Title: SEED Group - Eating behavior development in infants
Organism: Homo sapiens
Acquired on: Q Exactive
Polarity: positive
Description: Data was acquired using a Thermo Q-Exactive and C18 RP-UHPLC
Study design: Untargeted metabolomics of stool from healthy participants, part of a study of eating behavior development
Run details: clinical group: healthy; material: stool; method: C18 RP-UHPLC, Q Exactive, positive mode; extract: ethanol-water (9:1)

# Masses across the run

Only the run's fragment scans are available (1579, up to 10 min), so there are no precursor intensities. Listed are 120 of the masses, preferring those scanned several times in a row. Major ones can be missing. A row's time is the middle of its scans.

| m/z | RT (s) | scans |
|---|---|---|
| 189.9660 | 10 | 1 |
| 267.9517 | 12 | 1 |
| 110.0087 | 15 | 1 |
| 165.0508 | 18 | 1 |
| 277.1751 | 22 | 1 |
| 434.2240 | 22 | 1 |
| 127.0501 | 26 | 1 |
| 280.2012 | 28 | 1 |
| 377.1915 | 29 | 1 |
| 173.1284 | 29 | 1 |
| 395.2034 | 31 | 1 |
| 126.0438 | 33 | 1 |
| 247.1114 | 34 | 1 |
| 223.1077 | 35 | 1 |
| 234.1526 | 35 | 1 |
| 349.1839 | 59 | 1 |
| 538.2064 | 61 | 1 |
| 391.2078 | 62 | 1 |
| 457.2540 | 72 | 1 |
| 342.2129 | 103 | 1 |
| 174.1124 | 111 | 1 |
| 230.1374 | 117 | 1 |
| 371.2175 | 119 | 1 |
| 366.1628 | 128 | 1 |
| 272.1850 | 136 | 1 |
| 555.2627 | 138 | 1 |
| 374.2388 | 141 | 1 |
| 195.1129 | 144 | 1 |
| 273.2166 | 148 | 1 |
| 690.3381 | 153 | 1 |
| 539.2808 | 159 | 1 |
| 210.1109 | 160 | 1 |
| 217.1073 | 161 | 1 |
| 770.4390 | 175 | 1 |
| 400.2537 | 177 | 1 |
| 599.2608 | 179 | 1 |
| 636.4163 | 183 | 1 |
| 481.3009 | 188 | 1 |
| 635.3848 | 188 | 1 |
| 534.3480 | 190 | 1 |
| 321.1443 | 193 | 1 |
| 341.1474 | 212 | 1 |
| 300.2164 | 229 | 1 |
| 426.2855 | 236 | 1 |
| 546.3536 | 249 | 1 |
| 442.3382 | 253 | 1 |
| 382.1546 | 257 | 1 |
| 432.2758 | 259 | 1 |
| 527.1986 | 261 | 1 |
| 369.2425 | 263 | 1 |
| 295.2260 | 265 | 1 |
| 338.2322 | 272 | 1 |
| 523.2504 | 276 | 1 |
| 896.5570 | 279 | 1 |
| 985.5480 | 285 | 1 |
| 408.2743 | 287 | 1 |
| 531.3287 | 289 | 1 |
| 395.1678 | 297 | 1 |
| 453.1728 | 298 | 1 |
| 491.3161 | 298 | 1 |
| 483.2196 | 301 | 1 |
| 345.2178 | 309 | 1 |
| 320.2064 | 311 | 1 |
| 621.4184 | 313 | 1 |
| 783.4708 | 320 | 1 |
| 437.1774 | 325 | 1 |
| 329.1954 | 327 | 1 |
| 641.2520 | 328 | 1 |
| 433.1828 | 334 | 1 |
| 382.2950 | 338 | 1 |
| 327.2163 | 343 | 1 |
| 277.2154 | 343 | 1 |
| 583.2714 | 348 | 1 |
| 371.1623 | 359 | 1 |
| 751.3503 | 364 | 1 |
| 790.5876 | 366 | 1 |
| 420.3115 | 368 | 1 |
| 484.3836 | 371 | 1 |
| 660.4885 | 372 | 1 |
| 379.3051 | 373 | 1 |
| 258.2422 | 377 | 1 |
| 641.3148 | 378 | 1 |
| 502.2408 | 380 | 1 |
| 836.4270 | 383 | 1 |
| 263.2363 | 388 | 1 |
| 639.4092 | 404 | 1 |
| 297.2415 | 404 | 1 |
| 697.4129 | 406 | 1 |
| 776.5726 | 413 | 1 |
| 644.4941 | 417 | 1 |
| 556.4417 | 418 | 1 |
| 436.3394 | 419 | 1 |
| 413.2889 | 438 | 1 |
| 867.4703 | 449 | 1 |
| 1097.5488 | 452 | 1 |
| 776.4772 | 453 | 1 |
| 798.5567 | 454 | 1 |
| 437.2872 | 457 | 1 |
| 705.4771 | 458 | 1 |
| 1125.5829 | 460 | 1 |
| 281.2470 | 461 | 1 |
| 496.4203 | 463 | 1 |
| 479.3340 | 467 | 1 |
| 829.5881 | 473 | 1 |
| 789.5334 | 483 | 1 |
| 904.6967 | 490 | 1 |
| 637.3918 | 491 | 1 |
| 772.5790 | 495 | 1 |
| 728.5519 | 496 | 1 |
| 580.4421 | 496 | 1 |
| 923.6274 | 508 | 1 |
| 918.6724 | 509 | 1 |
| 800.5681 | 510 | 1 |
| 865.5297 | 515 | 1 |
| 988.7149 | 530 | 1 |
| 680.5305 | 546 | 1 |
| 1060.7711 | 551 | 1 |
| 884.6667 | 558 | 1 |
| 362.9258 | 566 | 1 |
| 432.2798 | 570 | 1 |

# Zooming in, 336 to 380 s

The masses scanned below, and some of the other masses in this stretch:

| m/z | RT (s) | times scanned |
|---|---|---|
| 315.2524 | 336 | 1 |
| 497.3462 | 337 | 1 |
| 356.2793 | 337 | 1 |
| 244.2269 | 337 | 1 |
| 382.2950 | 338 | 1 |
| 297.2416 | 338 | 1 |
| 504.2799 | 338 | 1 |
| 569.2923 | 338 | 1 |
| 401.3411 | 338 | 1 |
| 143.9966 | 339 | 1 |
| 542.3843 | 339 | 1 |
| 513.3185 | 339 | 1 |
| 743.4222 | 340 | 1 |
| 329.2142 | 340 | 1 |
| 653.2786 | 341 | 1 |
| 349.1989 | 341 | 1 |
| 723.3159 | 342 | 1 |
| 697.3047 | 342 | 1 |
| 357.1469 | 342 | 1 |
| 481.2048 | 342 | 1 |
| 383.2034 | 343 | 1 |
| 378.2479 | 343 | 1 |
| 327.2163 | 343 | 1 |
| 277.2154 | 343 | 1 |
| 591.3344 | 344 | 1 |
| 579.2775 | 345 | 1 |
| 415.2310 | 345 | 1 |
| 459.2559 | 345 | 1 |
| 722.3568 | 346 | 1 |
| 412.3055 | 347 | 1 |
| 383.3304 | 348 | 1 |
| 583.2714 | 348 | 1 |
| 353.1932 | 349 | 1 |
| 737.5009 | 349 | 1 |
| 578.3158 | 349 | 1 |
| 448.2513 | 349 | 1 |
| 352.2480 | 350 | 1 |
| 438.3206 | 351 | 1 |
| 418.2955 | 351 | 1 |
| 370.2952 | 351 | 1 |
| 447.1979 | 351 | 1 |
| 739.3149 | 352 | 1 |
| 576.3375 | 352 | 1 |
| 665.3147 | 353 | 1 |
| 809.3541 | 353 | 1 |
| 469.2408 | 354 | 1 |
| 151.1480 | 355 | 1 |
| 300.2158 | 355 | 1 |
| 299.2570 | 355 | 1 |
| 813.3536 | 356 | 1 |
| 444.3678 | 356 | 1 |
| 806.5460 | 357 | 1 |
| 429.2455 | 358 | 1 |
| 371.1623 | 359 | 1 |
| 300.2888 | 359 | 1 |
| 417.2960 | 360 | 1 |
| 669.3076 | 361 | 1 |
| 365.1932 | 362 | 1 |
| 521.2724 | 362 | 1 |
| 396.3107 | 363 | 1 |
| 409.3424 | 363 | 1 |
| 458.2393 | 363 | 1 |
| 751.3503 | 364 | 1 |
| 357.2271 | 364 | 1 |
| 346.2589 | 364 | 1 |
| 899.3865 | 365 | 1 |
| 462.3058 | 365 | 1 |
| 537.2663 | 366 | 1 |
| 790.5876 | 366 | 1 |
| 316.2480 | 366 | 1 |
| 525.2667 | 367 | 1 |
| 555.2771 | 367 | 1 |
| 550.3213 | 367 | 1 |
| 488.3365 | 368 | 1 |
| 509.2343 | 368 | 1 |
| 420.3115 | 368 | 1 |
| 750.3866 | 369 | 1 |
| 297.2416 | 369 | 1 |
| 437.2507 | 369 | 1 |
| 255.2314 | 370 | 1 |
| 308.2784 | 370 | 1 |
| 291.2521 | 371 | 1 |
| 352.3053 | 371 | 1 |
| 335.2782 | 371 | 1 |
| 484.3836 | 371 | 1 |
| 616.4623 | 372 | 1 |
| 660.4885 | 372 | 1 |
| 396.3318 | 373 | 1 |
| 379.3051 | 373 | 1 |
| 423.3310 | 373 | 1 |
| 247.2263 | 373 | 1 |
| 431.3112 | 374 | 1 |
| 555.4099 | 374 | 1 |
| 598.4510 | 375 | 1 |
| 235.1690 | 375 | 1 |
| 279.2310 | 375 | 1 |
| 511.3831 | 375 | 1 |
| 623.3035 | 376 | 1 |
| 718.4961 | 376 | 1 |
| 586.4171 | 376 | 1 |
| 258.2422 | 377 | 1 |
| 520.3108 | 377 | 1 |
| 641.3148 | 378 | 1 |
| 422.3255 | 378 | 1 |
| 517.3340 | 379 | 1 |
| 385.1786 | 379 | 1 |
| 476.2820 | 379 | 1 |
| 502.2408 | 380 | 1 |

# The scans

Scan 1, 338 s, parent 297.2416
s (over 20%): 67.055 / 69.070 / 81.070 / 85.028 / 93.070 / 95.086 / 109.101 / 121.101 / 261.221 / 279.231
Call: A weak lead: FA 18:2;O, C18H32O3, [M+H]+. Confidence 0.53.
Peak assignments:
  67.055: C5H7+
  69.070: C5H9+
  81.070: C6H9+
  85.028: C4H5O2+
  93.070: C7H9+
  95.086: C7H11+
  109.101: C8H13+
  121.101: C9H13+
  261.221: C18H29O+ loss of 2 H2O
  279.231: C18H31O2+ loss of H2O

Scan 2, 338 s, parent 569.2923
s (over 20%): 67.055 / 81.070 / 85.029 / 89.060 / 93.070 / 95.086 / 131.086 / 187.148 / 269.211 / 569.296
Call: Fragments with one fitting formula: 131.086 C10H11+, 95.086 C7H11+, 93.070 C7H9+, 89.060 C4H9O2+, 85.029 C4H5O2+, 81.070 C6H9+, 67.055 C5H7+. Possible markers: 89.060 (polyethylene glycol unit). Candidate ion formulas, none certain: C29H45O11+, score 0.17; C27H46NaO11+, score 0.10. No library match. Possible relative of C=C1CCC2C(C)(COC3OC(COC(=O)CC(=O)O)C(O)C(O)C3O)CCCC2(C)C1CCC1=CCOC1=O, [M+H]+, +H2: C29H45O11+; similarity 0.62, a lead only.

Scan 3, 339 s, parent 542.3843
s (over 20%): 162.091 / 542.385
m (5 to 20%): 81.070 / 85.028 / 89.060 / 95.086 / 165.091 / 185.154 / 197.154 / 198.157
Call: Ion formula probably C33H52NO5+. Confidence 0.55.
Peak assignments:
  81.070: C6H9+
  85.028: C4H5O2+
  95.086: C7H11+
  162.091: C10H12NO+
  165.091: C10H13O2+
  185.154: C11H21O2+
  197.154: C12H21O2+
  542.385: C33H52NO5+ (precursor)

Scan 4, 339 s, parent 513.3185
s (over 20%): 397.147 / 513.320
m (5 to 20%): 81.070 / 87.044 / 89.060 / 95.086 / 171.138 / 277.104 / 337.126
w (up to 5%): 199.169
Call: Ion formula probably C29H46NaO6+. This ion alone may not settle the call. Confidence 0.78.
Peak assignments:
  81.070: C6H9+
  87.044: C4H7O2+
  95.086: C7H11+
  171.138: C10H19O2+
  199.169: C12H23O2+
  277.104: C13H18NaO5+
  513.320: C29H46NaO6+ (precursor)

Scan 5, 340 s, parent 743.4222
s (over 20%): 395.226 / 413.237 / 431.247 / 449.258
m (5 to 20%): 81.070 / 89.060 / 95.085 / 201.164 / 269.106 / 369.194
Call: Ion formula probably C36H64NaO14+. This ion alone may not settle the call. Confidence 0.54.
Peak assignments:
  81.070: C6H9+
  89.060: C4H9O2+
  95.085: C7H11+
  201.164: C15H21+
  395.226: C18H35O9+
  413.237: C18H37O10+
  431.247: C18H39O11+

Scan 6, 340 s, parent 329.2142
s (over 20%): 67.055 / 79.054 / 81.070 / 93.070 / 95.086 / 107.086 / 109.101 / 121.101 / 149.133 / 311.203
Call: Precursor loses H2O to 311.203. Candidate ion formulas, none certain: C18H33O3S+, score 0.67. Under C18H33O3S+: peaks explained: 311.203 C18H31O2S+, 149.133 C11H17+, 121.101 C9H13+, 109.101 C8H13+, 107.086 C8H11+, 95.086 C7H11+, 93.070 C7H9+, 81.070 C6H9+, 79.054 C6H7+, 67.055 C5H7+. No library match.

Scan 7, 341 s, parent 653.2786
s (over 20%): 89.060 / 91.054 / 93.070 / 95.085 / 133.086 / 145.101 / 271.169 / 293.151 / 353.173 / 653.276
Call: Fragments with one fitting formula: 145.101 C11H13+, 95.085 C7H11+, 93.070 C7H9+, 91.054 C7H7+, 89.060 C4H9O2+. Possible markers: 91.054 (benzyl or tropylium), 89.060 (polyethylene glycol unit). Formula: undetermined. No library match.

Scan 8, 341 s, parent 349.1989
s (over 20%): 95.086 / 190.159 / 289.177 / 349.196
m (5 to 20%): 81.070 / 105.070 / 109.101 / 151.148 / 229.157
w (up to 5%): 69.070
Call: Precursor loses C2H4O2 to 289.177. Fragments with one fitting formula: 151.148 C11H19+, 109.101 C8H13+, 105.070 C8H9+, 95.086 C7H11+, 81.070 C6H9+, 69.070 C5H9+. Formula: undetermined. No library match.

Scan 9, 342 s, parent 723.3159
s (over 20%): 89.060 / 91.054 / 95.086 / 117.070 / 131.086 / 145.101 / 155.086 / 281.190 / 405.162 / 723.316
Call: Ion formula probably C34H52NaO15+. This ion alone may not settle the call. Confidence 0.67.
Peak assignments:
  89.060: C4H9O2+
  91.054: C7H7+
  95.086: C7H11+
  117.070: C9H9+
  131.086: C10H11+
  145.101: C11H13+
  155.086: C12H11+
  281.190: C20H25O+
  405.162: C14H29O13+
  723.316: C34H52NaO15+ (precursor)

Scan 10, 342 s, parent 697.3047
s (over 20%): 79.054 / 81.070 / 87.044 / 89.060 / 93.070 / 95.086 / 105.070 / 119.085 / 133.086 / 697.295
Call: Candidate ion formulas, none certain: C34H49O15+, score 0.68; C27H54O18P+, score 0.17. Top candidate: [M+H]+ of C34H48O15. Under C34H49O15+: assigned product ions: 119.085 C9H11+, 105.070 C8H9+, 95.086 C7H11+, 93.070 C7H9+, 89.060 C4H9O2+, 87.044 C4H7O2+, 81.070 C6H9+, 79.054 C6H7+. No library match.

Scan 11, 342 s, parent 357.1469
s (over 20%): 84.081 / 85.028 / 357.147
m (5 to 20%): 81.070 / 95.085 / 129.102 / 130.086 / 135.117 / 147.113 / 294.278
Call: Fragments with one fitting formula: 147.113 C6H15N2O2+, 135.117 C10H15+, 130.086 C6H12NO2+, 95.085 C7H11+, 85.028 C4H5O2+, 84.081 C5H10N+, 81.070 C6H9+. Possible markers: 84.081 (lysine or pipecolate immonium). Candidate ion formulas, none certain: C16H25N2O5S+, score 0.16. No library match.

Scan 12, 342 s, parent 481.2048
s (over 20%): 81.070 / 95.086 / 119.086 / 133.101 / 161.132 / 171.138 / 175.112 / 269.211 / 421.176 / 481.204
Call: Likely formula C22H34O10 ([M+Na]+, ion C22H34NaO10+). Confidence 0.74.
Peak assignments:
  81.070: C6H9+
  95.086: C7H11+
  119.086: C9H11+
  161.132: C12H17+
  171.138: C10H19O2+
  175.112: C12H15O+
  269.211: C16H29O3+
  481.204: C22H34NaO10+ (precursor)

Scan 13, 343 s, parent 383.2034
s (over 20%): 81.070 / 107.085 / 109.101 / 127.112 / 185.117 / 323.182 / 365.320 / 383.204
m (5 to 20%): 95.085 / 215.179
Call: Likely formula C18H32O7 ([M+Na]+, ion C18H32NaO7+). A better scan would help confirm this. Confidence 0.92.
Peak assignments:
  81.070: C6H9+
  95.085: C7H11+
  107.085: C8H11+
  109.101: C8H13+
  127.112: C8H15O+
  185.117: C10H17O3+
  215.179: C16H23+
  323.182: C16H28NaO5+ loss of C2H4O2
  383.204: C18H32NaO7+ (precursor)

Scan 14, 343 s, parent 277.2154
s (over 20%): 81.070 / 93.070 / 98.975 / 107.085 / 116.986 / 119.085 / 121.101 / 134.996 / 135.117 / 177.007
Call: Fragments with one fitting formula: 135.117 C10H15+, 121.101 C9H13+, 119.085 C9H11+, 107.085 C8H11+, 93.070 C7H9+, 81.070 C6H9+. Formula: undetermined. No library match.

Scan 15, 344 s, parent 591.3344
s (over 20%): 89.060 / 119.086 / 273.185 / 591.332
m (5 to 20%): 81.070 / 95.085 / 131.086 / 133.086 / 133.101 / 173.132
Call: Fragments with one fitting formula: 173.132 C13H17+, 131.086 C10H11+, 119.086 C9H11+, 95.085 C7H11+, 89.060 C4H9O2+, 81.070 C6H9+. Possible markers: 89.060 (polyethylene glycol unit). Formula: undetermined. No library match.

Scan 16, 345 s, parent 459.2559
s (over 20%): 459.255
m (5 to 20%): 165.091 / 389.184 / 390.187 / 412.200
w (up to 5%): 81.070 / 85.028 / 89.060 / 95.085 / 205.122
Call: Likely formula C21H40O9 ([M+Na]+, ion C21H40NaO9+). This ion alone may not settle the call. Confidence 0.90.
Peak assignments:
  81.070: C6H9+
  85.028: C4H5O2+
  89.060: C4H9O2+
  95.085: C7H11+
  165.091: C10H13O2+
  205.122: C13H17O2+
  459.255: C21H40NaO9+ (precursor)

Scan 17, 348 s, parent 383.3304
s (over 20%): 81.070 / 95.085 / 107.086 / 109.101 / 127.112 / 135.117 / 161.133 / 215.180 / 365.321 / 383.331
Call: Level 2: 24-oxocholesterol (LMST01010133) | C27H44O2 | [M+H-H2O]+ | CC(C)C(=O)CCC(C)C1CCC2C3CC=C4CC(O)CCC4(C)C3CCC12C. Compound class: Steroids and steroid derivatives.
Peak assignments:
  81.070: C6H9+
  95.085: C7H11+
  107.086: C8H11+
  109.101: C8H13+
  127.112: C8H15O+ (piece *C(C)CCC(=O)C(C)C)
  135.117: C10H15+
  161.133: C12H17+
  215.180: C16H23+
  365.321: C27H41+ loss of H2O
  383.331: C27H43O+ (precursor)

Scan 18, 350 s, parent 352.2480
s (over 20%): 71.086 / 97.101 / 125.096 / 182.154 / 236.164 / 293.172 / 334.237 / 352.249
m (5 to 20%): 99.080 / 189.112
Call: Ion formula C20H34NO4+; adduct and structure open. Confidence 0.99. Class: Fatty Acyls.
Peak assignments:
  71.086: C5H11+
  97.101: C7H13+
  99.080: C6H11O+
  125.096: C8H13O+
  182.154: C11H20NO+
  189.112: C9H17O4+
  236.164: C14H22NO2+
  334.237: C20H32NO3+ loss of H2O
  352.249: C20H34NO4+ (precursor)

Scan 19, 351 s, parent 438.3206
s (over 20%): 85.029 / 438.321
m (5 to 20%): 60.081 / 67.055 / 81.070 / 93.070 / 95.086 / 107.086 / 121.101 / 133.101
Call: Lipid: CAR 18:3;O (C25H43NO5, [M+H]+).
Peak assignments:
  60.081: C3H10N+
  67.055: C5H7+
  81.070: C6H9+
  85.029: C4H5O2+
  93.070: C7H9+
  95.086: C7H11+
  107.086: C8H11+
  121.101: C9H13+
  438.321: C25H44NO5+ (precursor)

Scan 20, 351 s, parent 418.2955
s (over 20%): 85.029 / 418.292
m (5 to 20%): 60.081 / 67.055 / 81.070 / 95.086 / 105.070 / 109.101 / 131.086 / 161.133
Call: Lipid: CAR 18:5 (C25H39NO4, [M+H]+).
Peak assignments:
  60.081: C3H10N+
  67.055: C5H7+
  81.070: C6H9+
  85.029: C4H5O2+
  95.086: C7H11+
  105.070: C8H9+
  109.101: C8H13+
  131.086: C10H11+
  161.133: C12H17+
  418.292: C25H40NO4+ (precursor)

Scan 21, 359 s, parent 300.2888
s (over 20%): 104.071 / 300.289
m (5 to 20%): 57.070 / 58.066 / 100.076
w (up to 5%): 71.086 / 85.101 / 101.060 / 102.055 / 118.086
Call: Ion formula C18H38NO2+; adduct and structure open. Confidence 1.00.
Peak assignments:
  57.070: C4H9+
  58.066: C3H8N+
  71.086: C5H11+
  85.101: C6H13+
  100.076: C5H10NO+
  104.071: C4H10NO2+
  118.086: C5H12NO2+
  300.289: C18H38NO2+ (precursor)
Structure candidates, most likely first:
  laurcetium, CCCCCCCCCCCC[N+](C)(C)CC(=O)OCC as [M]+ (0.06)
  carboxymethyl-dimethyl-tetradecylazanium, CCCCCCCCCCCCCC[N+](C)(C)CC(=O)O as [M+H]+ (0.04)
  not listed (0.90)

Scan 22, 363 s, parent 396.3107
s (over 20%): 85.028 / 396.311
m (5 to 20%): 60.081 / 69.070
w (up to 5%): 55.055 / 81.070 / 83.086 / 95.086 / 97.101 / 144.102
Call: [M+H]+ of CAR 16:2, C23H41NO4 (rule-based lipid annotation).
Peak assignments:
  60.081: C3H10N+
  69.070: C5H9+
  85.028: C4H5O2+
  144.102: C7H14NO2+
  396.311: C23H42NO4+ (precursor)

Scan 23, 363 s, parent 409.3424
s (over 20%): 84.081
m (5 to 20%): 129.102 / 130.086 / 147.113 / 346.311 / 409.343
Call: Likely formula C24H44N2O3 ([M+H]+, ion C24H45N2O3+). Confidence 0.99. Class: Carboxylic acids and derivatives.
Peak assignments:
  84.081: C5H10N+
  129.102: C6H13N2O+
  130.086: C6H12NO2+
  147.113: C6H15N2O2+
  346.311: C23H40NO+ loss of CH5NO2
  409.343: C24H45N2O3+ (precursor)

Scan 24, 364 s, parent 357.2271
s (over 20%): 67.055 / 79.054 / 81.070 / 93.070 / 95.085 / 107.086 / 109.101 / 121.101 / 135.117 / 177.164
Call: Likely formula C19H32O6 ([M+H]+, ion C19H33O6+). Confidence 0.98.
Peak assignments:
  67.055: C5H7+
  79.054: C6H7+
  81.070: C6H9+
  93.070: C7H9+
  95.085: C7H11+
  107.086: C8H11+
  109.101: C8H13+
  121.101: C9H13+
  135.117: C10H15+
  177.164: C13H21+

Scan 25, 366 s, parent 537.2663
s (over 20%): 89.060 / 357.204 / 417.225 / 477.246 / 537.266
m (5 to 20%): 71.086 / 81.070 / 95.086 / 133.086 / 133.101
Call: Likely formula C26H42O10 ([M+Na]+, ion C26H42NaO10+). Confidence 0.98.
Peak assignments:
  71.086: C5H11+
  81.070: C6H9+
  89.060: C4H9O2+
  95.086: C7H11+
  357.204: C20H30NaO4+
  417.225: C22H34NaO6+
  477.246: C24H38NaO8+ loss of C2H4O2
  537.266: C26H42NaO10+ (precursor)

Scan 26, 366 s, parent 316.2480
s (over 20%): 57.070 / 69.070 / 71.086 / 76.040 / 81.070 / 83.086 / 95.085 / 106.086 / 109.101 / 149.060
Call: Ion formula C17H34NO4+; adduct and structure open. Confidence 0.98.
Peak assignments:
  57.070: C4H9+
  69.070: C5H9+
  71.086: C5H11+
  76.040: C2H6NO2+
  81.070: C6H9+
  83.086: C6H11+
  95.085: C7H11+
  106.086: C4H12NO2+
  109.101: C8H13+
  149.060: C9H9O2+

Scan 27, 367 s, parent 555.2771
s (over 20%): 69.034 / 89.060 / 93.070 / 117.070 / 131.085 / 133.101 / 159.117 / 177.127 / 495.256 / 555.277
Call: Ion formula C26H44NaO11+; adduct and structure open. This ion alone may not settle the call. Confidence 0.93.
Peak assignments:
  69.034: C4H5O+
  89.060: C4H9O2+
  93.070: C7H9+
  117.070: C9H9+
  131.085: C10H11+
  159.117: C12H15+
  177.127: C12H17O+
  495.256: C24H40NaO9+ loss of C2H4O2
  555.277: C26H44NaO11+ (precursor)

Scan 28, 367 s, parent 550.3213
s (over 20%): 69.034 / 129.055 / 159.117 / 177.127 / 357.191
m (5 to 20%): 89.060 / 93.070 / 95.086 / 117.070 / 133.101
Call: Likely formula C26H44O11 ([M+NH4]+, ion C26H48NO11+). Confidence 0.94. Class: Carboxylic acids and derivatives.
Peak assignments:
  69.034: C4H5O+
  89.060: C4H9O2+
  93.070: C7H9+
  95.086: C7H11+
  117.070: C9H9+
  129.055: C6H9O3+
  159.117: C12H15+
  177.127: C12H17O+
  357.191: C18H29O7+

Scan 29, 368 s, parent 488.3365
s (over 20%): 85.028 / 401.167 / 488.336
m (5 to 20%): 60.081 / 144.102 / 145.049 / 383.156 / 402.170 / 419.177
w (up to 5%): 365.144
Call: Ion formula C29H46NO5+; adduct and structure open. Confidence 0.97. Class: Fatty Acyls.
Peak assignments:
  60.081: C3H10N+
  85.028: C4H5O2+
  144.102: C7H14NO2+
  145.049: C6H9O4+
  488.336: C29H46NO5+ (precursor)

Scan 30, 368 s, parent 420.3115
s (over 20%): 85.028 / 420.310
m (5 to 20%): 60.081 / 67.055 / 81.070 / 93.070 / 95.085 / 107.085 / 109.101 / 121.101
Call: [M+H]+ of CAR 18:4, C25H41NO4 (rule-based lipid annotation).
Peak assignments:
  60.081: C3H10N+
  67.055: C5H7+
  81.070: C6H9+
  85.028: C4H5O2+
  93.070: C7H9+
  95.085: C7H11+
  107.085: C8H11+
  109.101: C8H13+
  121.101: C9H13+
  420.310: C25H42NO4+ (precursor)

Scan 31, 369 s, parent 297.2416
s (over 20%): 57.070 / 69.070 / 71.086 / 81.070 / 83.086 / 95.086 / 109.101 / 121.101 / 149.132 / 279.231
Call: Ion formula C18H33O3+; adduct and structure open. Confidence 1.00.
Peak assignments:
  57.070: C4H9+
  69.070: C5H9+
  71.086: C5H11+
  81.070: C6H9+
  83.086: C6H11+
  95.086: C7H11+
  109.101: C8H13+
  121.101: C9H13+
  149.132: C11H17+
  279.231: C18H31O2+ loss of H2O

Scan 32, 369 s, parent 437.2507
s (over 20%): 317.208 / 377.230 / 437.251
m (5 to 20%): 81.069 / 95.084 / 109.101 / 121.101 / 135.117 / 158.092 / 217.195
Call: Likely formula C22H38O7 ([M+Na]+, ion C22H38NaO7+). Confidence 0.96.
Peak assignments:
  81.069: C6H9+
  109.101: C8H13+
  121.101: C9H13+
  135.117: C10H15+
  217.195: C16H25+
  317.208: C18H30NaO3+
  377.230: C20H34NaO5+ loss of C2H4O2
  437.251: C22H38NaO7+ (precursor)

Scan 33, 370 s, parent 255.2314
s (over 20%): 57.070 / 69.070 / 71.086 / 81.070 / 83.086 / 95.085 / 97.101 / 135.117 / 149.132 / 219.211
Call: Ion formula C16H31O2+; adduct and structure open. Confidence 1.00. Class: Fatty Acyls.
Peak assignments:
  57.070: C4H9+
  69.070: C5H9+
  71.086: C5H11+
  81.070: C6H9+
  83.086: C6H11+
  95.085: C7H11+
  97.101: C7H13+
  135.117: C10H15+
  219.211: C16H27+ loss of 2 H2O

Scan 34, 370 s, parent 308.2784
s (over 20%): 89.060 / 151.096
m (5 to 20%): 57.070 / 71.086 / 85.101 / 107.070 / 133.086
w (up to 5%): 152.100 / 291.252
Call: Likely formula C16H34O4 ([M+NH4]+, ion C16H38NO4+). Confidence 0.97. Class: Organooxygen compounds.
Peak assignments:
  57.070: C4H9+
  71.086: C5H11+
  85.101: C6H13+
  107.070: C4H11O3+
  151.096: C6H15O4+
Structure candidates for C16H34O4 [M+NH4]+, most likely first:
  2-[2-(2-decoxyethoxy)ethoxy]ethanol, CCCCCCCCCCOCCOCCOCCO (0.49)
  2-[2-[2-(8-methylnonoxy)ethoxy]ethoxy]ethanol, CC(C)CCCCCCCOCCOCCOCCO (0.14)
  2-[2-[2-(3-methylnonoxy)ethoxy]ethoxy]ethanol, CCCCCCC(C)CCOCCOCCOCCO (0.06)
  2-[2-[2-(7-methylnonoxy)ethoxy]ethoxy]ethanol, CCC(C)CCCCCCOCCOCCOCCO (0.04)
  not listed (0.27)

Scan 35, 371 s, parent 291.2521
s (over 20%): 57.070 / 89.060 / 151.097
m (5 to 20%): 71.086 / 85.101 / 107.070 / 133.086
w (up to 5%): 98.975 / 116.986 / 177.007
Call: Comes out with scan 34, and together they fit one molecule, C16H34O4, as [M+NH4]+ there and [M+H]+ here. Tentatively 2-[2-(2-decoxyethoxy)ethoxy]ethanol, CCCCCCCCCCOCCOCCOCCO or a related isomer (C16H34O4, [M+H]+). Confidence 0.70. Class: Organooxygen compounds.
Peak assignments:
  57.070: C4H9+
  71.086: C5H11+
  85.101: C6H13+
  107.070: C4H11O3+
  151.097: C6H15O4+

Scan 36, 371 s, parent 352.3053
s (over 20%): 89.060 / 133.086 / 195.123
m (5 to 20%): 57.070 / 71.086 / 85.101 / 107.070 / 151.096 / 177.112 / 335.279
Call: Likely formula C18H38O5 ([M+NH4]+, ion C18H42NO5+). Confidence 0.96. Class: Organooxygen compounds.
Peak assignments:
  57.070: C4H9+
  71.086: C5H11+
  85.101: C6H13+
  107.070: C4H11O3+
  151.096: C6H15O4+
  195.123: C8H19O5+
  335.279: C18H39O5+ loss of NH3
Structure candidates for C18H38O5 [M+NH4]+, most likely first:
  2-[2-[2-(2-decoxyethoxy)ethoxy]ethoxy]ethanol, CCCCCCCCCCOCCOCCOCCOCCO (0.37)
  2-[2-[2-[2-(8-methylnonoxy)ethoxy]ethoxy]ethoxy]ethanol, CC(C)CCCCCCCOCCOCCOCCOCCO (0.05)
  not listed (0.58)

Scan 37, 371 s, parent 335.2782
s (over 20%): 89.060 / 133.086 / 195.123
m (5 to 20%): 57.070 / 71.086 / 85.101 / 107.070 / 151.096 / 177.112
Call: Appears at about the same time as scan 36, and together they fit one molecule, C18H38O5, as [M+NH4]+ there and [M+H]+ here. Tentatively 2-[2-[2-(2-decoxyethoxy)ethoxy]ethoxy]ethanol, CCCCCCCCCCOCCOCCOCCOCCO or a related isomer (C18H38O5, [M+H]+). Confidence 0.70. Class: Organooxygen compounds.
Peak assignments:
  57.070: C4H9+
  71.086: C5H11+
  85.101: C6H13+
  107.070: C4H11O3+
  151.096: C6H15O4+
  195.123: C8H19O5+

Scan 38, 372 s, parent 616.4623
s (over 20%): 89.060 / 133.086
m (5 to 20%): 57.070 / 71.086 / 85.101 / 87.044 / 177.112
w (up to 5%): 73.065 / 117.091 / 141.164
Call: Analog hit: Polidocanol | CCCCCCCCCCCCOCCOCCOCCOCCOCCOCCOCCOCCOCCO | [M+NH4]+ | delta +15.9949 | +O. 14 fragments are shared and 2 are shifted. So [M+NH4]+ of C30H62O11. Suggests an extra oxygen (hydroxylated or oxidized form). The scaffold is a hypothesis.
Peak assignments:
  57.070: C4H9+
  71.086: C5H11+
  73.065: C4H9O+
  85.101: C6H13+
  87.044: C4H7O2+
  89.060: C4H9O2+
  117.091: C6H13O2+
  177.112: C8H17O4+

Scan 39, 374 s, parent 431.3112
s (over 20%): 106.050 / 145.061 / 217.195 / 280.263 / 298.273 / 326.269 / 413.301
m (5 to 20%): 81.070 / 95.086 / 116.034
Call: Likely formula C22H42N2O6 ([M+H]+, ion C22H43N2O6+). Confidence 1.00. Class: Carboxylic acids and derivatives.
Peak assignments:
  81.070: C6H9+
  95.086: C7H11+
  106.050: C3H8NO3+
  116.034: C4H6NO3+
  145.061: C5H9N2O3+
  217.195: C16H25+
  280.263: C18H34NO+
  298.273: C18H36NO2+
  326.269: C19H36NO3+
  413.301: C22H41N2O5+ loss of H2O

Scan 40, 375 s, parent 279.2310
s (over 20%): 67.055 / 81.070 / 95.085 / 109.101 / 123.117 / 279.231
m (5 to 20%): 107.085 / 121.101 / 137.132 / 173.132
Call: Ion formula C18H31O2+; adduct and structure open. Confidence 1.00. Class: Fatty Acyls.
Peak assignments:
  67.055: C5H7+
  81.070: C6H9+
  95.085: C7H11+
  107.085: C8H11+
  109.101: C8H13+
  121.101: C9H13+
  123.117: C9H15+
  137.132: C10H17+
  279.231: C18H31O2+ (precursor)

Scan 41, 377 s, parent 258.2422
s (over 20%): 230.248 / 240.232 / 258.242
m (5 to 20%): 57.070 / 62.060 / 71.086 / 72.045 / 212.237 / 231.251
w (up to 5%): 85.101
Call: Likely formula C15H31NO2 ([M+H]+, ion C15H32NO2+). Confidence 0.93. Class: Carboxylic acids and derivatives.
Peak assignments:
  57.070: C4H9+
  62.060: C2H8NO+
  71.086: C5H11+
  72.045: C3H6NO+
  212.237: C14H30N+ loss of CH2O2
  230.248: C14H32NO+ loss of CO
  240.232: C15H30NO+ loss of H2O
  258.242: C15H32NO2+ (precursor)
Structure candidates for C15H31NO2 [M+H]+, most likely first:
  CCCCCCCCCCCCN(C=O)CCO (in silico) (0.20)
  not listed (0.80)

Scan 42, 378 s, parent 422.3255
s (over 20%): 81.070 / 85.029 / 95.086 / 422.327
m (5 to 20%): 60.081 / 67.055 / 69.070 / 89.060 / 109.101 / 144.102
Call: [M+H]+ of CAR 18:3, C25H43NO4 (rule-based lipid annotation).
Peak assignments:
  60.081: C3H10N+
  67.055: C5H7+
  69.070: C5H9+
  81.070: C6H9+
  85.029: C4H5O2+
  95.086: C7H11+
  109.101: C8H13+
  144.102: C7H14NO2+
  422.327: C25H44NO4+ (precursor)

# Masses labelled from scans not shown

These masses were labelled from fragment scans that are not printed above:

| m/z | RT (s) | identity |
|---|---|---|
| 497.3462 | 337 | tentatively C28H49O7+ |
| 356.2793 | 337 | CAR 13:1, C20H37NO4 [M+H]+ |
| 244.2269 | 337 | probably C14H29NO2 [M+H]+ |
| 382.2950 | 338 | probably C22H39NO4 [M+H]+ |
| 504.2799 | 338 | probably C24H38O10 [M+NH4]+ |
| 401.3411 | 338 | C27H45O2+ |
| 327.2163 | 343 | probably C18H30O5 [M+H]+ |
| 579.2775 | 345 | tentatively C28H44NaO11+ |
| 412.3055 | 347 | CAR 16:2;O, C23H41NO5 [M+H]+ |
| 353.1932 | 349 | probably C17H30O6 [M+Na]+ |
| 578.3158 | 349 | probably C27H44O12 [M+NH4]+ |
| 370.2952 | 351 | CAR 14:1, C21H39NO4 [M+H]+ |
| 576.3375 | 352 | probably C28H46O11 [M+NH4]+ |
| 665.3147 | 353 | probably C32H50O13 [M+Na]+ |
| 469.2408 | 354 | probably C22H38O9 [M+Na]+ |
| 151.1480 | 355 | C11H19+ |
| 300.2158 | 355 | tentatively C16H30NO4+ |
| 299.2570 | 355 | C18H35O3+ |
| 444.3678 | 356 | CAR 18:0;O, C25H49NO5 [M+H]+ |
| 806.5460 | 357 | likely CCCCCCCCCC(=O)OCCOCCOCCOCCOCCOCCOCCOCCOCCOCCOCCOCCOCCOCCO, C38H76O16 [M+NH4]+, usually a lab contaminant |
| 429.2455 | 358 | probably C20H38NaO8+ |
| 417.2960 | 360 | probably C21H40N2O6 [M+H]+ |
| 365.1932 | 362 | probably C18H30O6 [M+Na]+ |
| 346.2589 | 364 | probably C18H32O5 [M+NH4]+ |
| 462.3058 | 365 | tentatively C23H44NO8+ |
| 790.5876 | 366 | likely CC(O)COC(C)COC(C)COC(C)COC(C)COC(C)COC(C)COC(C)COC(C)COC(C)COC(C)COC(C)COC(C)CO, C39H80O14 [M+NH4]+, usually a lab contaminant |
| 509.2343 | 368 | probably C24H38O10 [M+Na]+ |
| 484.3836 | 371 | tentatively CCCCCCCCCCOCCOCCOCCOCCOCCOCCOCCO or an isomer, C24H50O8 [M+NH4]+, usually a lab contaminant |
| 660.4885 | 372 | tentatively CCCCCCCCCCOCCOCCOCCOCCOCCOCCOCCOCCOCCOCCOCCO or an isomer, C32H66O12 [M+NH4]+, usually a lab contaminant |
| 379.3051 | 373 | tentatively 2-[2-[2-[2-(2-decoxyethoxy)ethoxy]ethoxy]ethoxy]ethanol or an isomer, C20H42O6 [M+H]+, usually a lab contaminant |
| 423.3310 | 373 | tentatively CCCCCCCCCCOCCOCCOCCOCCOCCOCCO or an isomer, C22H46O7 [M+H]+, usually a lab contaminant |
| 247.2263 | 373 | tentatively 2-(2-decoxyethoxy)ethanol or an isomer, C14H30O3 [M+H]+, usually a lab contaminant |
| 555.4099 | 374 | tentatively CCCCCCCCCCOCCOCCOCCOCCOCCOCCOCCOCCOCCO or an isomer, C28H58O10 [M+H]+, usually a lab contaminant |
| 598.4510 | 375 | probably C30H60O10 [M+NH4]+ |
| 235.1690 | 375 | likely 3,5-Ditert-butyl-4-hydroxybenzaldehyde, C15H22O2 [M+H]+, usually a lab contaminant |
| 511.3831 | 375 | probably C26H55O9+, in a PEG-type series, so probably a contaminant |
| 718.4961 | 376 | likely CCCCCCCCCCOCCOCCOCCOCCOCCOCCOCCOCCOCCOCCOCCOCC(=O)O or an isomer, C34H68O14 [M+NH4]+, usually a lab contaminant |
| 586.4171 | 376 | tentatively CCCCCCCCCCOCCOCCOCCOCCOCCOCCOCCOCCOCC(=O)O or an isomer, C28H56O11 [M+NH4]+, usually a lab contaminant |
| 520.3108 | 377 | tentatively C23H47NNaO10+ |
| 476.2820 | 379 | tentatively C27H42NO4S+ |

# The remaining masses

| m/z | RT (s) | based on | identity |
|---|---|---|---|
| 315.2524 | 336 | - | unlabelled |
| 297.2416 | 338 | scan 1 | tentatively FA 18:2;O, C18H32O3 [M+H]+ |
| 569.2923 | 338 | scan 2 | unlabelled |
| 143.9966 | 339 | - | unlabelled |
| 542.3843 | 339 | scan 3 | tentatively C33H52NO5+ |
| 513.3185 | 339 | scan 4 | tentatively C29H46NaO6+ |
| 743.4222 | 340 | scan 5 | tentatively C36H64NaO14+ |
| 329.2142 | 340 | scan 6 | unlabelled |
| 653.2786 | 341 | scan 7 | unlabelled |
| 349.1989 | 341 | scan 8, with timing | probably [M+Na]+ of the molecule that gives 327.2163 (C18H30O5) |
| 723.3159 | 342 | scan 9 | tentatively C34H52NaO15+ |
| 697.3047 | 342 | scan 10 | unlabelled |
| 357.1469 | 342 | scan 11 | unlabelled |
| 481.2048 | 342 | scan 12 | probably C22H34O10 [M+Na]+ |
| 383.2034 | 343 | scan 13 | probably C18H32O7 [M+Na]+ |
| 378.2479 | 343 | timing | probably [M+NH4]+ of the molecule that gives 383.2034 (C18H32O7) |
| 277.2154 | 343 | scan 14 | unlabelled |
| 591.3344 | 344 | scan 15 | unlabelled |
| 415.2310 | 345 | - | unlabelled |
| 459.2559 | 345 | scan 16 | probably C21H40O9 [M+Na]+ |
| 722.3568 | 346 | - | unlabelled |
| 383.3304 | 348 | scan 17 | putatively 24-oxocholesterol (LMST01010133), C27H44O2 [M+H-H2O]+ |
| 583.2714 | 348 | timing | probably [M+Na]+ of the molecule that gives 578.3158 (C27H44O12) |
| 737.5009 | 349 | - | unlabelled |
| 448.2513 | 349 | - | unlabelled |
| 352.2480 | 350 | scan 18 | C20H34NO4+ |
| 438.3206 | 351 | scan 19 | CAR 18:3;O, C25H43NO5 [M+H]+ |
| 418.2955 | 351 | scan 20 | CAR 18:5, C25H39NO4 [M+H]+ |
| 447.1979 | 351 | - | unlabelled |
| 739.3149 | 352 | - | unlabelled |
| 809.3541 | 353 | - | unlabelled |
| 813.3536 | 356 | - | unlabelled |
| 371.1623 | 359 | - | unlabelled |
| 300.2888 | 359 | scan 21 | C18H38NO2+ |
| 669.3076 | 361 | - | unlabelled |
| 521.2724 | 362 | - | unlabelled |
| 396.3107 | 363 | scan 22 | CAR 16:2, C23H41NO4 [M+H]+ |
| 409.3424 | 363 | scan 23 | probably C24H44N2O3 [M+H]+ |
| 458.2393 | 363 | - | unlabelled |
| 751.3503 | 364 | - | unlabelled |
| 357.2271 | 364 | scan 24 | probably C19H32O6 [M+H]+ |
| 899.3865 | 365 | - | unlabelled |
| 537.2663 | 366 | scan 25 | probably C26H42O10 [M+Na]+ |
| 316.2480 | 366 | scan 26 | C17H34NO4+ |
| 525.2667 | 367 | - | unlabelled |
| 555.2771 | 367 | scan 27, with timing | probably [M+Na]+ of the molecule that gives 550.3213 (C26H44O11) |
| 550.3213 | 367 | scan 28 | probably C26H44O11 [M+NH4]+ |
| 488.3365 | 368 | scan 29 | C29H46NO5+ |
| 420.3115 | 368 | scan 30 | CAR 18:4, C25H41NO4 [M+H]+ |
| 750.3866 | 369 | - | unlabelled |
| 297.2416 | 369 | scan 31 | C18H33O3+ |
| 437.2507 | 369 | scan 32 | probably C22H38O7 [M+Na]+ |
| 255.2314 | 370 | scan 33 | C16H31O2+ |
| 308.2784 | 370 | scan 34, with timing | probably [M+NH4]+ of the molecule that gives 291.2521 (tentatively 2-[2-(2-decoxyethoxy)ethoxy]ethanol or an isomer), usually a lab contaminant |
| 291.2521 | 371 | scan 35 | tentatively 2-[2-(2-decoxyethoxy)ethoxy]ethanol or an isomer, C16H34O4 [M+H]+, usually a lab contaminant |
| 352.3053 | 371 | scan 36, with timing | probably [M+NH4]+ of the molecule that gives 335.2782 (C18H38O5), usually a lab contaminant |
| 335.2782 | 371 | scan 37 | tentatively 2-[2-[2-(2-decoxyethoxy)ethoxy]ethoxy]ethanol or an isomer, C18H38O5 [M+H]+, usually a lab contaminant |
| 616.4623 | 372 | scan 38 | probably C30H62O11 [M+NH4]+, in a PEG-type series, so probably a contaminant |
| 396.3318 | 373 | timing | probably [M+NH4]+ of the molecule that gives 379.3051 (C20H42O6), usually a lab contaminant |
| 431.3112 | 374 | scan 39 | probably C22H42N2O6 [M+H]+ |
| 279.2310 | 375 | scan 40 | C18H31O2+ |
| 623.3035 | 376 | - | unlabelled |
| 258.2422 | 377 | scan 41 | probably C15H31NO2 [M+H]+ |
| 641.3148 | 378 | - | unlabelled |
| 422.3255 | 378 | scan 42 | CAR 18:3, C25H43NO4 [M+H]+ |
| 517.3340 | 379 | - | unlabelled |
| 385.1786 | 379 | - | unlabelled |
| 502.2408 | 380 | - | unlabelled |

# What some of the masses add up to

- At 343 s, 2 masses probably come from one molecule, C18H32O7: 383.2034 [M+Na]+ and 378.2479 [M+NH4]+.
- At 343 s, 2 masses probably come from one molecule, C18H30O5: 327.2163 [M+H]+ and 349.1989 [M+Na]+.
- At 349 s, 2 masses probably come from one molecule, C27H44O12: 578.3158 [M+NH4]+ and 583.2714 [M+Na]+.
- At 367 s, 2 masses probably come from one molecule, C26H44O11: 550.3213 [M+NH4]+ and 555.2771 [M+Na]+.
- At 371 s, 2 masses probably come from one molecule, tentatively 2-[2-(2-decoxyethoxy)ethoxy]ethanol or an isomer (C16H34O4), usually a lab contaminant: 291.2521 [M+H]+ and 308.2784 [M+NH4]+.
- At 371 s, 2 masses probably come from one molecule, tentatively 2-[2-[2-(2-decoxyethoxy)ethoxy]ethoxy]ethanol or an isomer (C18H38O5), usually a lab contaminant: 335.2782 [M+H]+ and 352.3053 [M+NH4]+.
- At 373 s, 2 masses probably come from one molecule, tentatively 2-[2-[2-[2-(2-decoxyethoxy)ethoxy]ethoxy]ethoxy]ethanol or an isomer (C20H42O6), usually a lab contaminant: 379.3051 [M+H]+ and 396.3318 [M+NH4]+.